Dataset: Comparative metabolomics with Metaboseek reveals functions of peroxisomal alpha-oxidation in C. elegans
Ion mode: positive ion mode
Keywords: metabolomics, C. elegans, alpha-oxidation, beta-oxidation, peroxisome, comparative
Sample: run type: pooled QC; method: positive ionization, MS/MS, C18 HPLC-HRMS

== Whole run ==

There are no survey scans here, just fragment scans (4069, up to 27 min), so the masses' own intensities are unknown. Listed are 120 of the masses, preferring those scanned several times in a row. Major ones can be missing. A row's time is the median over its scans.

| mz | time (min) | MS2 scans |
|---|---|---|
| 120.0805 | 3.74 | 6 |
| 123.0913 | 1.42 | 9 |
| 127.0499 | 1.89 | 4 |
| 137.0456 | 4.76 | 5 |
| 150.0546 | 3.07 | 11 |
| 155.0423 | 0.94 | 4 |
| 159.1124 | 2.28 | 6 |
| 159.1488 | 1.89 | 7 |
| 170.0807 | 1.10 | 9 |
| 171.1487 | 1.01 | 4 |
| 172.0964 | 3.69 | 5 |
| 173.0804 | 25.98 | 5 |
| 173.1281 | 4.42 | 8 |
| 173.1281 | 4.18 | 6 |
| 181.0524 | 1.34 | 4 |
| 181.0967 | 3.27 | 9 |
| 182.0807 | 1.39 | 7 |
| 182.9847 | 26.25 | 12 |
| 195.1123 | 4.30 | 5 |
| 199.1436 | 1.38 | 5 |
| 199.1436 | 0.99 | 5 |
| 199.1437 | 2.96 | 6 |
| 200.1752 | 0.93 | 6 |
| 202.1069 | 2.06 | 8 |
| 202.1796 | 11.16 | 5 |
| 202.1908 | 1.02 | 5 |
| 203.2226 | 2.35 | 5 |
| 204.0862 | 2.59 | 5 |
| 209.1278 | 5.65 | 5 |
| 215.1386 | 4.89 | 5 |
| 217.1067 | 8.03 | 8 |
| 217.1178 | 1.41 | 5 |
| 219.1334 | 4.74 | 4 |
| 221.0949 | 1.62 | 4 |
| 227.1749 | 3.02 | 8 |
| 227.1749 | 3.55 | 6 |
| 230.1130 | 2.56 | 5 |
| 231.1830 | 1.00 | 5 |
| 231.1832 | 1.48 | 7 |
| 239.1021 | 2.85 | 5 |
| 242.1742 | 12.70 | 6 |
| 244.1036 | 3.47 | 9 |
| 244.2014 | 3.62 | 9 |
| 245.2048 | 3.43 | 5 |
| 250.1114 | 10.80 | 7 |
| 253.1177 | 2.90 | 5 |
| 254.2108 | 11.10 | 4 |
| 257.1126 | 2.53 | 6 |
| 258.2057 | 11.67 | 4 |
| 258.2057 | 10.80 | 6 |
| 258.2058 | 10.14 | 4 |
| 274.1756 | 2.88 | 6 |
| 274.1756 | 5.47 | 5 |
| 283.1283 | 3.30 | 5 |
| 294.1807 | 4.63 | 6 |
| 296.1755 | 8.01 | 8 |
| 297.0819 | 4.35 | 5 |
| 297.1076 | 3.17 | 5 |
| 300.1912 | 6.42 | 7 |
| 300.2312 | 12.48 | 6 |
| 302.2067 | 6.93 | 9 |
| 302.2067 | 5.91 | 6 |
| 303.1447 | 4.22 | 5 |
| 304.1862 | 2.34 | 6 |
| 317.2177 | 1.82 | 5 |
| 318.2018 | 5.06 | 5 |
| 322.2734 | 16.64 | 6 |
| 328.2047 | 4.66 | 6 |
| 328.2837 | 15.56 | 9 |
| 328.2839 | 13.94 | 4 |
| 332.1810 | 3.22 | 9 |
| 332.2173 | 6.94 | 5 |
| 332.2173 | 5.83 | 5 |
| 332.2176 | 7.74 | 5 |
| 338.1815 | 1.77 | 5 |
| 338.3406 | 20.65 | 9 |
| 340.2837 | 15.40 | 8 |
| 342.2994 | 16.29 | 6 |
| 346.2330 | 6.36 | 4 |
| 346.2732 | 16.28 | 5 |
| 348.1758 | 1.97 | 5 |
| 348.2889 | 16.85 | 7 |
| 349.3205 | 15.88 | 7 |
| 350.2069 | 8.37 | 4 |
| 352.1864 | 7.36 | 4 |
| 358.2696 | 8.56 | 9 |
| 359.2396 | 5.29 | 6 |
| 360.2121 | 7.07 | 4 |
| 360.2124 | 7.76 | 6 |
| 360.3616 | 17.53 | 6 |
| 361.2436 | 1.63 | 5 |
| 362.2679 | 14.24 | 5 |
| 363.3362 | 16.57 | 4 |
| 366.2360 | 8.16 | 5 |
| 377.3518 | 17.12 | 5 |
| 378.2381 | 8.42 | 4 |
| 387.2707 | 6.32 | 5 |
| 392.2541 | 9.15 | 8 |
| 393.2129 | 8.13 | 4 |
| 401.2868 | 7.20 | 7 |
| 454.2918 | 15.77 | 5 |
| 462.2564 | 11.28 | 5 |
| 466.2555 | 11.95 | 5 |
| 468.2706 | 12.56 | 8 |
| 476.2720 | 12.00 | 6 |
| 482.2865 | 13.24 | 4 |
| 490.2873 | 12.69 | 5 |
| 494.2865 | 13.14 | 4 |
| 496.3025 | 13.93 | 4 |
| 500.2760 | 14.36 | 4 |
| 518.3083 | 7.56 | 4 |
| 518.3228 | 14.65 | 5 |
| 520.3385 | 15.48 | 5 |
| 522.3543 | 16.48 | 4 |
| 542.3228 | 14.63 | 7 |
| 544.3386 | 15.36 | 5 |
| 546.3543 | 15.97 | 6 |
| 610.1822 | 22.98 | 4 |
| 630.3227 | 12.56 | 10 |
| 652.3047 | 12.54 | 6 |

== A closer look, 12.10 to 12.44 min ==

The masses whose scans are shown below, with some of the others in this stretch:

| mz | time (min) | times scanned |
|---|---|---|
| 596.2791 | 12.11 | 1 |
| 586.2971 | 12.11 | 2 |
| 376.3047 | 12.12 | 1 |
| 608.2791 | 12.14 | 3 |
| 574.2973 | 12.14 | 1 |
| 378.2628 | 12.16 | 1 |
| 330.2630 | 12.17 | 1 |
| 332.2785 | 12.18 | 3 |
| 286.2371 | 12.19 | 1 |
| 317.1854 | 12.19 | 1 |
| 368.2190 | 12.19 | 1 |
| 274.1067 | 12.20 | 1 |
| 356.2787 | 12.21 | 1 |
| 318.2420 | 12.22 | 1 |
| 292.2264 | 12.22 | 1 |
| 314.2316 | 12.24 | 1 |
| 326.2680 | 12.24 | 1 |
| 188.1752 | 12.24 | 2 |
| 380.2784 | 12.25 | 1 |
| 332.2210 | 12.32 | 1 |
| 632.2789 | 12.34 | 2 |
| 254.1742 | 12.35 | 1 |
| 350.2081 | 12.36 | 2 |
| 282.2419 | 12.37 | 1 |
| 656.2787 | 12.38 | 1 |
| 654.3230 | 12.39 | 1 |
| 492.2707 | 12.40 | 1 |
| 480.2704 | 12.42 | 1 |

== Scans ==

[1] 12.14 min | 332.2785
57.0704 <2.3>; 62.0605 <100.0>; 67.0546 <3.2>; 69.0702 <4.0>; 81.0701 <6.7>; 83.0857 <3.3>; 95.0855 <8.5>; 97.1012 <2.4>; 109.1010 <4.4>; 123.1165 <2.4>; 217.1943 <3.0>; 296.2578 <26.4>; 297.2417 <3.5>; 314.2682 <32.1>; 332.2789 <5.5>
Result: Likely formula C18H37NO4 ([M+H]+, ion C18H38NO4+). Class: Organonitrogen compounds.
Possible structures for C18H37NO4 [M+H]+ (probability): 6% O=C(CCCCCCCCC(O)CCCCCCO)NCCO (in silico); 5% CCCCCCC(O)C(O)CCCCCCCC(=O)NCCO (in silico); 89% none of these
Assigned peaks: 62.0605: C2H8NO+; 69.0702: C5H9+; 81.0701: C6H9+; 95.0855: C7H11+; 109.1010: C8H13+; 296.2578: C18H34NO2+ (2 H2O lost); 314.2682: C18H36NO3+ (H2O lost); 332.2789: C18H38NO4+ precursor

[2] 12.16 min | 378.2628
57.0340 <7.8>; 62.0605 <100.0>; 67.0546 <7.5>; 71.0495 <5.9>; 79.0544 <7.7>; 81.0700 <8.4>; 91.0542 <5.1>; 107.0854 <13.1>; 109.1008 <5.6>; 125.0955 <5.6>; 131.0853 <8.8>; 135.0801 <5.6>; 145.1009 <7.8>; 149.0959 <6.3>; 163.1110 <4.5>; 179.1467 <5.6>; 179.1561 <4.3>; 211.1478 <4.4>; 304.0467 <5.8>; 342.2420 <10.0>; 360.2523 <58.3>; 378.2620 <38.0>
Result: Tentatively the lipid NAE 20:5;O2 (C22H35NO4, [M+H]+).
Assigned peaks: 57.0340: C3H5O+; 62.0605: C2H8NO+; 67.0546: C5H7+; 71.0495: C4H7O+; 79.0544: C6H7+; 81.0700: C6H9+; 91.0542: C7H7+; 107.0854: C8H11+; 109.1008: C8H13+; 125.0955: C8H13O+; 131.0853: C10H11+; 135.0801: C9H11O+; 145.1009: C11H13+; 149.0959: C10H13O+; 163.1110: C11H15O+; 342.2420: C22H32NO2+ (2 H2O lost); 360.2523: C22H34NO3+ (H2O lost); 378.2620: C22H36NO4+ precursor

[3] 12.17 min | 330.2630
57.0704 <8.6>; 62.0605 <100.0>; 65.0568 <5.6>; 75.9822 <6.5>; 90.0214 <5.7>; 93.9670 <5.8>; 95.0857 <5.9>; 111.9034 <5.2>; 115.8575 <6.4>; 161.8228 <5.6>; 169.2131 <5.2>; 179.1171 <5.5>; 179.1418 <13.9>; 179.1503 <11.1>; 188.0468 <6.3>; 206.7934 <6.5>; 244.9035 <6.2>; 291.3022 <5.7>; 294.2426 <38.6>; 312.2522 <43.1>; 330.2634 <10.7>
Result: Tentative composition C18H36NO4+. This spectrum alone may not be enough to confirm it.
Assigned peaks: 57.0704: C4H9+; 62.0605: C2H8NO+; 95.0857: C7H11+; 179.1418: C12H19O+; 294.2426: C18H32NO2+ (2 H2O lost); 312.2522: C18H34NO3+ (H2O lost); 330.2634: C18H36NO4+ precursor

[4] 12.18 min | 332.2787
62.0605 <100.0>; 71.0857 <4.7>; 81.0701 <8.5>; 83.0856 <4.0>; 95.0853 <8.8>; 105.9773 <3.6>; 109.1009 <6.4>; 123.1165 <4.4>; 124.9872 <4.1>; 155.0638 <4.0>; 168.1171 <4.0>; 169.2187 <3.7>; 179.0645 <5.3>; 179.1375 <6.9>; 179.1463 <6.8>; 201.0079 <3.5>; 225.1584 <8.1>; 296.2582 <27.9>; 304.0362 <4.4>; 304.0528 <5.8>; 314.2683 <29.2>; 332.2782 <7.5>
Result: Likely formula C18H37NO4 ([M+H]+, ion C18H38NO4+). Class: Organonitrogen compounds.
Possible structures for C18H37NO4 [M+H]+ (probability): 6% O=C(CCCCCCCCC(O)CCCCCCO)NCCO (in silico); 5% CCCCCCC(O)C(O)CCCCCCCC(=O)NCCO (in silico); 89% none of these
Assigned peaks: 62.0605: C2H8NO+; 71.0857: C5H11+; 81.0701: C6H9+; 83.0856: C6H11+; 95.0853: C7H11+; 109.1009: C8H13+; 123.1165: C9H15+; 296.2582: C18H34NO2+ (2 H2O lost); 314.2683: C18H36NO3+ (H2O lost); 332.2782: C18H38NO4+ precursor

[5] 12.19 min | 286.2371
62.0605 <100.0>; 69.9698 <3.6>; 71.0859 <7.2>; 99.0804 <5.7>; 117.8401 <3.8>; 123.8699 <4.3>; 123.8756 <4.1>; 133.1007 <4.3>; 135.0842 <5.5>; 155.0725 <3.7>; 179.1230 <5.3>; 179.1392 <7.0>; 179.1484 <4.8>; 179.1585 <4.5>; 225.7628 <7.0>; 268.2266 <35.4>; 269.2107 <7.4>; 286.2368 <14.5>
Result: Likely formula C16H31NO3 ([M+H]+, ion C16H32NO3+).
Possible structures for C16H31NO3 [M+H]+ (probability): 10% CCCCCCCC(=O)CCCCCC(=O)NCCO (in silico); 6% CCCCC(=O)CCCCCCCCC(=O)NCCO (in silico); 84% none of these
Assigned peaks: 62.0605: C2H8NO+; 71.0859: C5H11+; 99.0804: C6H11O+ (C10H21NO2 lost); 133.1007: C10H13+; 268.2266: C16H30NO2+ (H2O lost); 269.2107: C16H29O3+ (NH3 lost); 286.2368: C16H32NO3+ precursor

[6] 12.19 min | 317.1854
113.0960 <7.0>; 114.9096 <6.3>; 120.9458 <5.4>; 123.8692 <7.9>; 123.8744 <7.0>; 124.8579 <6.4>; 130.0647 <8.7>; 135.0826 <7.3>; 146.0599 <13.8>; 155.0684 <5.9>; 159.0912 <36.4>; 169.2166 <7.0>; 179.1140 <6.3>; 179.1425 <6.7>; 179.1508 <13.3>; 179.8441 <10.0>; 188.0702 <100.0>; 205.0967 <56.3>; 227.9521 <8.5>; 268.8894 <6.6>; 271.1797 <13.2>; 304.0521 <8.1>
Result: Likely formula C18H24N2O3 ([M+H]+, ion C18H25N2O3+). Class: Carboxylic acids and derivatives.
Assigned peaks: 113.0960: C7H13O+; 130.0647: C9H8N+ (C9H17NO3 lost); 146.0599: C9H8NO+ (C9H17NO2 lost); 159.0912: C10H11N2+ (C8H14O3 lost); 179.1425: C12H19O+ (C6H6N2O2 lost); 188.0702: C11H10NO2+ (C7H15NO lost); 205.0967: C11H13N2O2+ (C7H12O lost); 271.1797: C17H23N2O+ (CH2O2 lost)

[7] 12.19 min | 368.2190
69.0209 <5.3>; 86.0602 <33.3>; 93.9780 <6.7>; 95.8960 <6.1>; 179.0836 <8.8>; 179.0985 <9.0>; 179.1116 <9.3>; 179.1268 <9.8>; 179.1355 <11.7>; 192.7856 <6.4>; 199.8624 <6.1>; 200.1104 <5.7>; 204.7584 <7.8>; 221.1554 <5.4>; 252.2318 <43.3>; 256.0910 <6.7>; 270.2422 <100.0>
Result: Neutral losses: H3PO4 to 270.2422. By mass alone: 86.0602 C4H8NO+. No formula scored well. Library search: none.

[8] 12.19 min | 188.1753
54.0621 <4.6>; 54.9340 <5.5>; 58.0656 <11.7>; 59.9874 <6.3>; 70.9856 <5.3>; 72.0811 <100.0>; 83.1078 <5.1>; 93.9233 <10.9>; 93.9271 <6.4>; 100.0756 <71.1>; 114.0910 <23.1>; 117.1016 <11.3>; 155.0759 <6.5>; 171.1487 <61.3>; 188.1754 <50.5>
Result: [M+H]+ of C9H21N3O; probably N8-Acetylspermidine, CC(=O)NCCCCNCCCN or a near isomer. Class: Carboximidic acids and derivatives.
Assigned peaks: 58.0656: C3H8N+ (C6H14N2O lost); 72.0811: C4H10N+ (C5H12N2O lost); 100.0756: C5H10NO+ (C4H12N2 lost); 114.0910: C6H12NO+ (C3H10N2 lost); 117.1016: C5H13N2O+ (C4H9N lost); 171.1487: C9H19N2O+ (NH3 lost); 188.1754: C9H22N3O+ precursor

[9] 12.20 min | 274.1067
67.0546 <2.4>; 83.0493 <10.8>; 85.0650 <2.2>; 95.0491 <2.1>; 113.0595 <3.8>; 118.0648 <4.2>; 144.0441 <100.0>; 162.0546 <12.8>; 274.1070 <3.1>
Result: Ion formula C15H16NO4+; adduct and structure open. Class: Indoles and derivatives.
Assigned peaks: 83.0493: C5H7O+ (C10H9NO3 lost); 118.0648: C8H8N+ (C7H8O4 lost); 144.0441: C9H6NO+ (C6H10O3 lost); 162.0546: C9H8NO2+ (C6H8O2 lost); 274.1070: C15H16NO4+ precursor

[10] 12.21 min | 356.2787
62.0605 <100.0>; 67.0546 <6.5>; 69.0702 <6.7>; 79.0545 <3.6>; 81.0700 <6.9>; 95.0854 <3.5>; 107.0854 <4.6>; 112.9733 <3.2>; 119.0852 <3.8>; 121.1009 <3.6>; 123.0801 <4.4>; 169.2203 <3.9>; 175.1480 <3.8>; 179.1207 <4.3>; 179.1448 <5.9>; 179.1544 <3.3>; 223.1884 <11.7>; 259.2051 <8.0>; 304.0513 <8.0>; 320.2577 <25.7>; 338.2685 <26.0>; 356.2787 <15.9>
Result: Tentatively the lipid NAE 18:2;O2 (C20H37NO4, [M+H]+).
Assigned peaks: 62.0605: C2H8NO+; 67.0546: C5H7+; 69.0702: C5H9+; 81.0700: C6H9+; 107.0854: C8H11+; 123.0801: C8H11O+; 259.2051: C18H27O+; 320.2577: C20H34NO2+ (2 H2O lost); 338.2685: C20H36NO3+ (H2O lost); 356.2787: C20H38NO4+ precursor

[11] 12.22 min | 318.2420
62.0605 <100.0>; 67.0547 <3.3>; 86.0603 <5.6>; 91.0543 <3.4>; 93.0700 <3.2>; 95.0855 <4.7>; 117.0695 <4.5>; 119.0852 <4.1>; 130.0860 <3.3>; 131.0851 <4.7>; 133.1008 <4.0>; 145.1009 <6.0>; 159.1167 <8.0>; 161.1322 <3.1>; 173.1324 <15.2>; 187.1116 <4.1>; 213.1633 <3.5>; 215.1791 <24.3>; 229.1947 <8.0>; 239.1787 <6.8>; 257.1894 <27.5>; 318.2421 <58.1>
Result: Lipid: NAE 18:5 (C20H31NO2, [M+H]+).
Assigned peaks: 62.0605: C2H8NO+; 86.0603: C4H8NO+; 95.0855: C7H11+; 117.0695: C9H9+; 119.0852: C9H11+ (C11H21NO2 lost); 131.0851: C10H11+ (C10H21NO2 lost); 133.1008: C10H13+ (C10H19NO2 lost); 145.1009: C11H13+ (C9H19NO2 lost); 159.1167: C12H15+ (C8H17NO2 lost); 173.1324: C13H17+ (C7H15NO2 lost); 187.1116: C13H15O+ (C7H17NO lost); 215.1791: C16H23+ (C4H9NO2 lost); 229.1947: C17H25+ (C3H7NO2 lost); 239.1787: C18H23+; 257.1894: C18H25O+ (C2H7NO lost); 318.2421: C20H32NO2+ precursor

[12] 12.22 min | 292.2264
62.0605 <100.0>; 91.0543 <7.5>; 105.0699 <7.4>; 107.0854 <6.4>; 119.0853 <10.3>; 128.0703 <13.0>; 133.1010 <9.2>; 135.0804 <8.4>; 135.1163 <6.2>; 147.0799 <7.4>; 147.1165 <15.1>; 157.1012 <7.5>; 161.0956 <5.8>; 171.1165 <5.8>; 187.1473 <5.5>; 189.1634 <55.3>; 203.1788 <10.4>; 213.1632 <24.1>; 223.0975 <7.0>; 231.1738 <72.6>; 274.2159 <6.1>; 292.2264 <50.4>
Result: NAE 16:4, C18H29NO2, [M+H]+; N-acylethanolamine by its class-specific fragments. The chain is known only by its carbons and double bonds.
Assigned peaks: 62.0605: C2H8NO+; 91.0543: C7H7+; 105.0699: C8H9+ (C10H21NO2 lost); 107.0854: C8H11+ (C10H19NO2 lost); 119.0853: C9H11+ (C9H19NO2 lost); 128.0703: C6H10NO2+ (C12H20 lost); 133.1010: C10H13+ (C8H17NO2 lost); 135.0804: C9H11O+ (C9H19NO lost); 135.1163: C10H15+ (C8H15NO2 lost); 147.0799: C10H11O+ (C8H19NO lost); 147.1165: C11H15+ (C7H15NO2 lost); 157.1012: C12H13+; 161.0956: C11H13O+ (C7H17NO lost); 187.1473: C14H19+ (C4H11NO2 lost); 189.1634: C14H21+ (C4H9NO2 lost); 203.1788: C15H23+ (C3H7NO2 lost); 213.1632: C16H21+; 231.1738: C16H23O+ (C2H7NO lost); 274.2159: C18H28NO+ (H2O lost); 292.2264: C18H30NO2+ precursor

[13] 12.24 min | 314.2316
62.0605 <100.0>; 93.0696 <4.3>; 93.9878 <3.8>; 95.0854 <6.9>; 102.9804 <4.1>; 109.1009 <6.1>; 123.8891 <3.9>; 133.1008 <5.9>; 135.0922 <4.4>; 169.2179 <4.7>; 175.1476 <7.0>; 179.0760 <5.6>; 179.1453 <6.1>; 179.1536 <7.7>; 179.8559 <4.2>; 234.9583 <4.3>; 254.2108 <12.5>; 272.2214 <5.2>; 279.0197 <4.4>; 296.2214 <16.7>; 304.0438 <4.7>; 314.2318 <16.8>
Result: Tentative composition C17H32NO4+.
Assigned peaks: 62.0605: C2H8NO+; 93.0696: C7H9+; 95.0854: C7H11+; 109.1009: C8H13+; 133.1008: C10H13+; 254.2108: C15H28NO2+ (C2H4O2 lost); 272.2214: C15H30NO3+ (C2H2O lost); 296.2214: C17H30NO3+ (H2O lost); 314.2318: C17H32NO4+ precursor

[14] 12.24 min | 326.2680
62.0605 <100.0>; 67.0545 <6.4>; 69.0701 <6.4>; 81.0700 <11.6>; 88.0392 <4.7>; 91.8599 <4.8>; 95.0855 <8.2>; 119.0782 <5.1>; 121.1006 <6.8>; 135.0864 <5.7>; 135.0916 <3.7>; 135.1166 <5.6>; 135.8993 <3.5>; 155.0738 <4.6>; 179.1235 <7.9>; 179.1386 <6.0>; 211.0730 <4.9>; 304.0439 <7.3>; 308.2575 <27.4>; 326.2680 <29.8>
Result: Tentatively the lipid NAE 17:2;O (C19H35NO3, [M+H]+).
Assigned peaks: 62.0605: C2H8NO+; 67.0545: C5H7+; 69.0701: C5H9+; 81.0700: C6H9+; 88.0392: C3H6NO2+; 95.0855: C7H11+; 121.1006: C9H13+; 135.1166: C10H15+ (C9H21NO3 lost); 308.2575: C19H34NO2+ (H2O lost); 326.2680: C19H36NO3+ precursor

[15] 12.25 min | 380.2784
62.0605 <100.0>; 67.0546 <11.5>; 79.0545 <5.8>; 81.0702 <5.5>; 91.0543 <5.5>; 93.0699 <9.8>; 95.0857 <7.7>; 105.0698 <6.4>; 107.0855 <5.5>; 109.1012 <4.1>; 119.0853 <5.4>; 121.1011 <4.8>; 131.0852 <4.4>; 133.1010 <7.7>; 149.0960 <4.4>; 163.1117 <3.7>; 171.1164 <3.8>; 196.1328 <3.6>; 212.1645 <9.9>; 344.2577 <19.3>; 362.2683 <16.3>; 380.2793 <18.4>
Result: Likely formula C22H37NO4 ([M+H]+, ion C22H38NO4+).
Assigned peaks: 62.0605: C2H8NO+; 67.0546: C5H7+; 79.0545: C6H7+; 81.0702: C6H9+; 91.0543: C7H7+; 93.0699: C7H9+; 95.0857: C7H11+; 105.0698: C8H9+; 107.0855: C8H11+; 109.1012: C8H13+; 119.0853: C9H11+; 121.1011: C9H13+; 131.0852: C10H11+; 133.1010: C10H13+; 149.0960: C10H13O+; 212.1645: C12H22NO2+ (C10H16O2 lost); 344.2577: C22H34NO2+ (2 H2O lost); 362.2683: C22H36NO3+ (H2O lost); 380.2793: C22H38NO4+ precursor

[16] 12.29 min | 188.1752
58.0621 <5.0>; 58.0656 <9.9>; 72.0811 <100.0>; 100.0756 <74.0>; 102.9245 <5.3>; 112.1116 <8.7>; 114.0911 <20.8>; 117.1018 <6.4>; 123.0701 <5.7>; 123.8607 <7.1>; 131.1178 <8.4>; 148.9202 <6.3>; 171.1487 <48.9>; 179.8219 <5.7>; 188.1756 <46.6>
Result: [M+H]+ of C9H21N3O; probably N8-Acetylspermidine, CC(=O)NCCCCNCCCN or a near isomer. Class: Carboximidic acids and derivatives.
Assigned peaks: 58.0656: C3H8N+ (C6H14N2O lost); 72.0811: C4H10N+ (C5H12N2O lost); 100.0756: C5H10NO+ (C4H12N2 lost); 112.1116: C7H14N+ (C2H8N2O lost); 114.0911: C6H12NO+ (C3H10N2 lost); 117.1018: C5H13N2O+ (C4H9N lost); 131.1178: C6H15N2O+ (C3H7N lost); 171.1487: C9H19N2O+ (NH3 lost); 188.1756: C9H22N3O+ precursor

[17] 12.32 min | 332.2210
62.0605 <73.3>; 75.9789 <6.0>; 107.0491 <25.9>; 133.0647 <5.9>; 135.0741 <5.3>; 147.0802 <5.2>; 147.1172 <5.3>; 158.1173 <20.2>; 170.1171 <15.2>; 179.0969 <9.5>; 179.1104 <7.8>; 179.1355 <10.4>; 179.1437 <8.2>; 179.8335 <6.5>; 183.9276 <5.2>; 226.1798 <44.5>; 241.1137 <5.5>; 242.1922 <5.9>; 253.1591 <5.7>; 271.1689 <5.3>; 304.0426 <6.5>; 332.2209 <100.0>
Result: Tentative composition C20H30NO3+.
Assigned peaks: 62.0605: C2H8NO+; 107.0491: C7H7O+; 133.0647: C9H9O+ (C11H21NO2 lost); 147.0802: C10H11O+ (C10H19NO2 lost); 147.1172: C11H15+ (C9H15NO3 lost); 158.1173: C8H16NO2+ (C12H14O lost); 170.1171: C9H16NO2+ (C11H14O lost); 226.1798: C13H24NO2+ (C7H6O lost); 253.1591: C18H21O+; 271.1689: C18H23O2+ (C2H7NO lost); 332.2209: C20H30NO3+ precursor

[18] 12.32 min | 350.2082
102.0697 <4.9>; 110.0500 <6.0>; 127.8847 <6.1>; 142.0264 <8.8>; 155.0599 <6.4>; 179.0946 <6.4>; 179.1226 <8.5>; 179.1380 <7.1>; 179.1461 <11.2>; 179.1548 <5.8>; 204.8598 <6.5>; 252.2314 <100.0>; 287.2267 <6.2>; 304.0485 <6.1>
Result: Neutral losses: H3PO4 to 252.2314. Tentative formulas, best first: C16H33NO5P+, score 0.15. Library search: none.

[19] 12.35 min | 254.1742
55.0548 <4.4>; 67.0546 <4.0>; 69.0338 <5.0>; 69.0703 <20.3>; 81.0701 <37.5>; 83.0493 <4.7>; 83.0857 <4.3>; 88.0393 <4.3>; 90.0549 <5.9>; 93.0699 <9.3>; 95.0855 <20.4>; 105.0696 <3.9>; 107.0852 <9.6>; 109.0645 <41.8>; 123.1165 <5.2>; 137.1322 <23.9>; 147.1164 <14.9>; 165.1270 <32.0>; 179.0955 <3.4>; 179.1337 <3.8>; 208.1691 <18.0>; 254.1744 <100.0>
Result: Ion formula C14H24NO3+; adduct and structure open.
Assigned peaks: 55.0548: C4H7+ (C10H17NO3 lost); 67.0546: C5H7+ (C9H17NO3 lost); 69.0338: C4H5O+ (C10H19NO2 lost); 69.0703: C5H9+ (C9H15NO3 lost); 81.0701: C6H9+ (C8H15NO3 lost); 83.0493: C5H7O+ (C9H17NO2 lost); 83.0857: C6H11+ (C8H13NO3 lost); 88.0393: C3H6NO2+ (C11H18O lost); 90.0549: C3H8NO2+ (C11H16O lost); 93.0699: C7H9+ (C7H15NO3 lost); 95.0855: C7H11+ (C7H13NO3 lost); 105.0696: C8H9+ (C6H15NO3 lost); 107.0852: C8H11+ (C6H13NO3 lost); 109.0645: C7H9O+ (C7H15NO2 lost); 123.1165: C9H15+ (C5H9NO3 lost); 137.1322: C10H17+ (C4H7NO3 lost); 147.1164: C11H15+ (C3H9NO3 lost); 165.1270: C11H17O+ (C3H7NO2 lost); 208.1691: C13H22NO+ (CH2O2 lost); 254.1744: C14H24NO3+ precursor

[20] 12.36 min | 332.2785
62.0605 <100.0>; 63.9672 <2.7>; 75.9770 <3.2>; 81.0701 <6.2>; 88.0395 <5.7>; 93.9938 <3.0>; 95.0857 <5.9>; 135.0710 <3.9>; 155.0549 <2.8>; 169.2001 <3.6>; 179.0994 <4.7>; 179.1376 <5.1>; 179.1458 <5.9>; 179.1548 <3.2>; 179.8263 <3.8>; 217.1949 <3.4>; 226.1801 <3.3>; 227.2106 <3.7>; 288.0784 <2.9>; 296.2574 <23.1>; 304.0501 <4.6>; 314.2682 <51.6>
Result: Likely formula C18H37NO4 ([M+H]+, ion C18H38NO4+). Class: Organonitrogen compounds.
Possible structures for C18H37NO4 [M+H]+ (probability): 6% O=C(CCCCCCCCC(O)CCCCCCO)NCCO (in silico); 5% CCCCCCC(O)C(O)CCCCCCCC(=O)NCCO (in silico); 89% none of these
Assigned peaks: 62.0605: C2H8NO+; 81.0701: C6H9+; 88.0395: C3H6NO2+; 95.0857: C7H11+; 296.2574: C18H34NO2+ (2 H2O lost); 314.2682: C18H36NO3+ (H2O lost)

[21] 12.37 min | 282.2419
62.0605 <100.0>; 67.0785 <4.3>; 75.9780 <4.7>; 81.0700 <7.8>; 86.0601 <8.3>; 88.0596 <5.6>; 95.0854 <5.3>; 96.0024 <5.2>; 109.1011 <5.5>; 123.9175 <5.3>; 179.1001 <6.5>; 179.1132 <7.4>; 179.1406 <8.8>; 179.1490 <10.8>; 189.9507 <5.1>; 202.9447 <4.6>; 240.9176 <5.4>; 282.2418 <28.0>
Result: Level 3: NAE 15:2 | C17H31NO2 | [M+H]+.
Assigned peaks: 62.0605: C2H8NO+; 81.0700: C6H9+; 86.0601: C4H8NO+ (C13H24O lost); 95.0854: C7H11+ (C10H21NO2 lost); 109.1011: C8H13+ (C9H19NO2 lost); 282.2418: C17H32NO2+ precursor

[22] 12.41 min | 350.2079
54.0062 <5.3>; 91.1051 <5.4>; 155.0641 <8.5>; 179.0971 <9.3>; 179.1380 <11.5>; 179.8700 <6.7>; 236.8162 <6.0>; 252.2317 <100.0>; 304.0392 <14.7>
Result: Tentative composition C18H33KNO3+. Another ion of the same compound would help confirm this.
Assigned peaks: 252.2317: C16H30NO+ (C2H3KO2 lost)

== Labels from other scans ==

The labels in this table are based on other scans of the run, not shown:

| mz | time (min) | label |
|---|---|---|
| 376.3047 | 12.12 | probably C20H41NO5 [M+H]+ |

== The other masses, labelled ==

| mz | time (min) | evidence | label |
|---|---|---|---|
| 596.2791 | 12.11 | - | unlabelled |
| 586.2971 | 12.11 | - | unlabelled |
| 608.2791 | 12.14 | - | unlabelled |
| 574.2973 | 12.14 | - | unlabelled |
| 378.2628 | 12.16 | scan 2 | tentatively NAE 20:5;O2, C22H35NO4 [M+H]+ |
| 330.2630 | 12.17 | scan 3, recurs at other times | tentatively C18H36NO4+ (perhaps background, or a peak's tail) |
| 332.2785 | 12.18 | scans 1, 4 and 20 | probably C18H37NO4 [M+H]+ |
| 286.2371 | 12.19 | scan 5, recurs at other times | probably C16H31NO3 [M+H]+ (perhaps background, or a peak's tail) |
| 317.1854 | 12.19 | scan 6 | probably C18H24N2O3 [M+H]+ |
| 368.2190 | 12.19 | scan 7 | unlabelled |
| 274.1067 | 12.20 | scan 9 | C15H16NO4+ |
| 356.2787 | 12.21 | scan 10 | tentatively NAE 18:2;O2, C20H37NO4 [M+H]+ |
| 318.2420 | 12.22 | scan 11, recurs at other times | NAE 18:5, C20H31NO2 [M+H]+ (perhaps background, or a peak's tail) |
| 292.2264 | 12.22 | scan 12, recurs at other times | NAE 16:4, C18H29NO2 [M+H]+ (perhaps background, or a peak's tail) |
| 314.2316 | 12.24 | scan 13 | tentatively C17H32NO4+ |
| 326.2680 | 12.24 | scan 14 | tentatively NAE 17:2;O, C19H35NO3 [M+H]+ |
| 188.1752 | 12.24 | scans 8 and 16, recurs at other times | likely N8-Acetylspermidine or an isomer, C9H21N3O [M+H]+ (perhaps background, or a peak's tail) |
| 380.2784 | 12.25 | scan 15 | probably C22H37NO4 [M+H]+ |
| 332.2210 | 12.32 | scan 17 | tentatively C20H30NO3+ |
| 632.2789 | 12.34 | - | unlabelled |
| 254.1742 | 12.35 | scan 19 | C14H24NO3+ |
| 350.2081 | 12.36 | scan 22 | tentatively C18H33KNO3+ |
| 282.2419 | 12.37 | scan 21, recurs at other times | NAE 15:2, C17H31NO2 [M+H]+ (perhaps background, or a peak's tail) |
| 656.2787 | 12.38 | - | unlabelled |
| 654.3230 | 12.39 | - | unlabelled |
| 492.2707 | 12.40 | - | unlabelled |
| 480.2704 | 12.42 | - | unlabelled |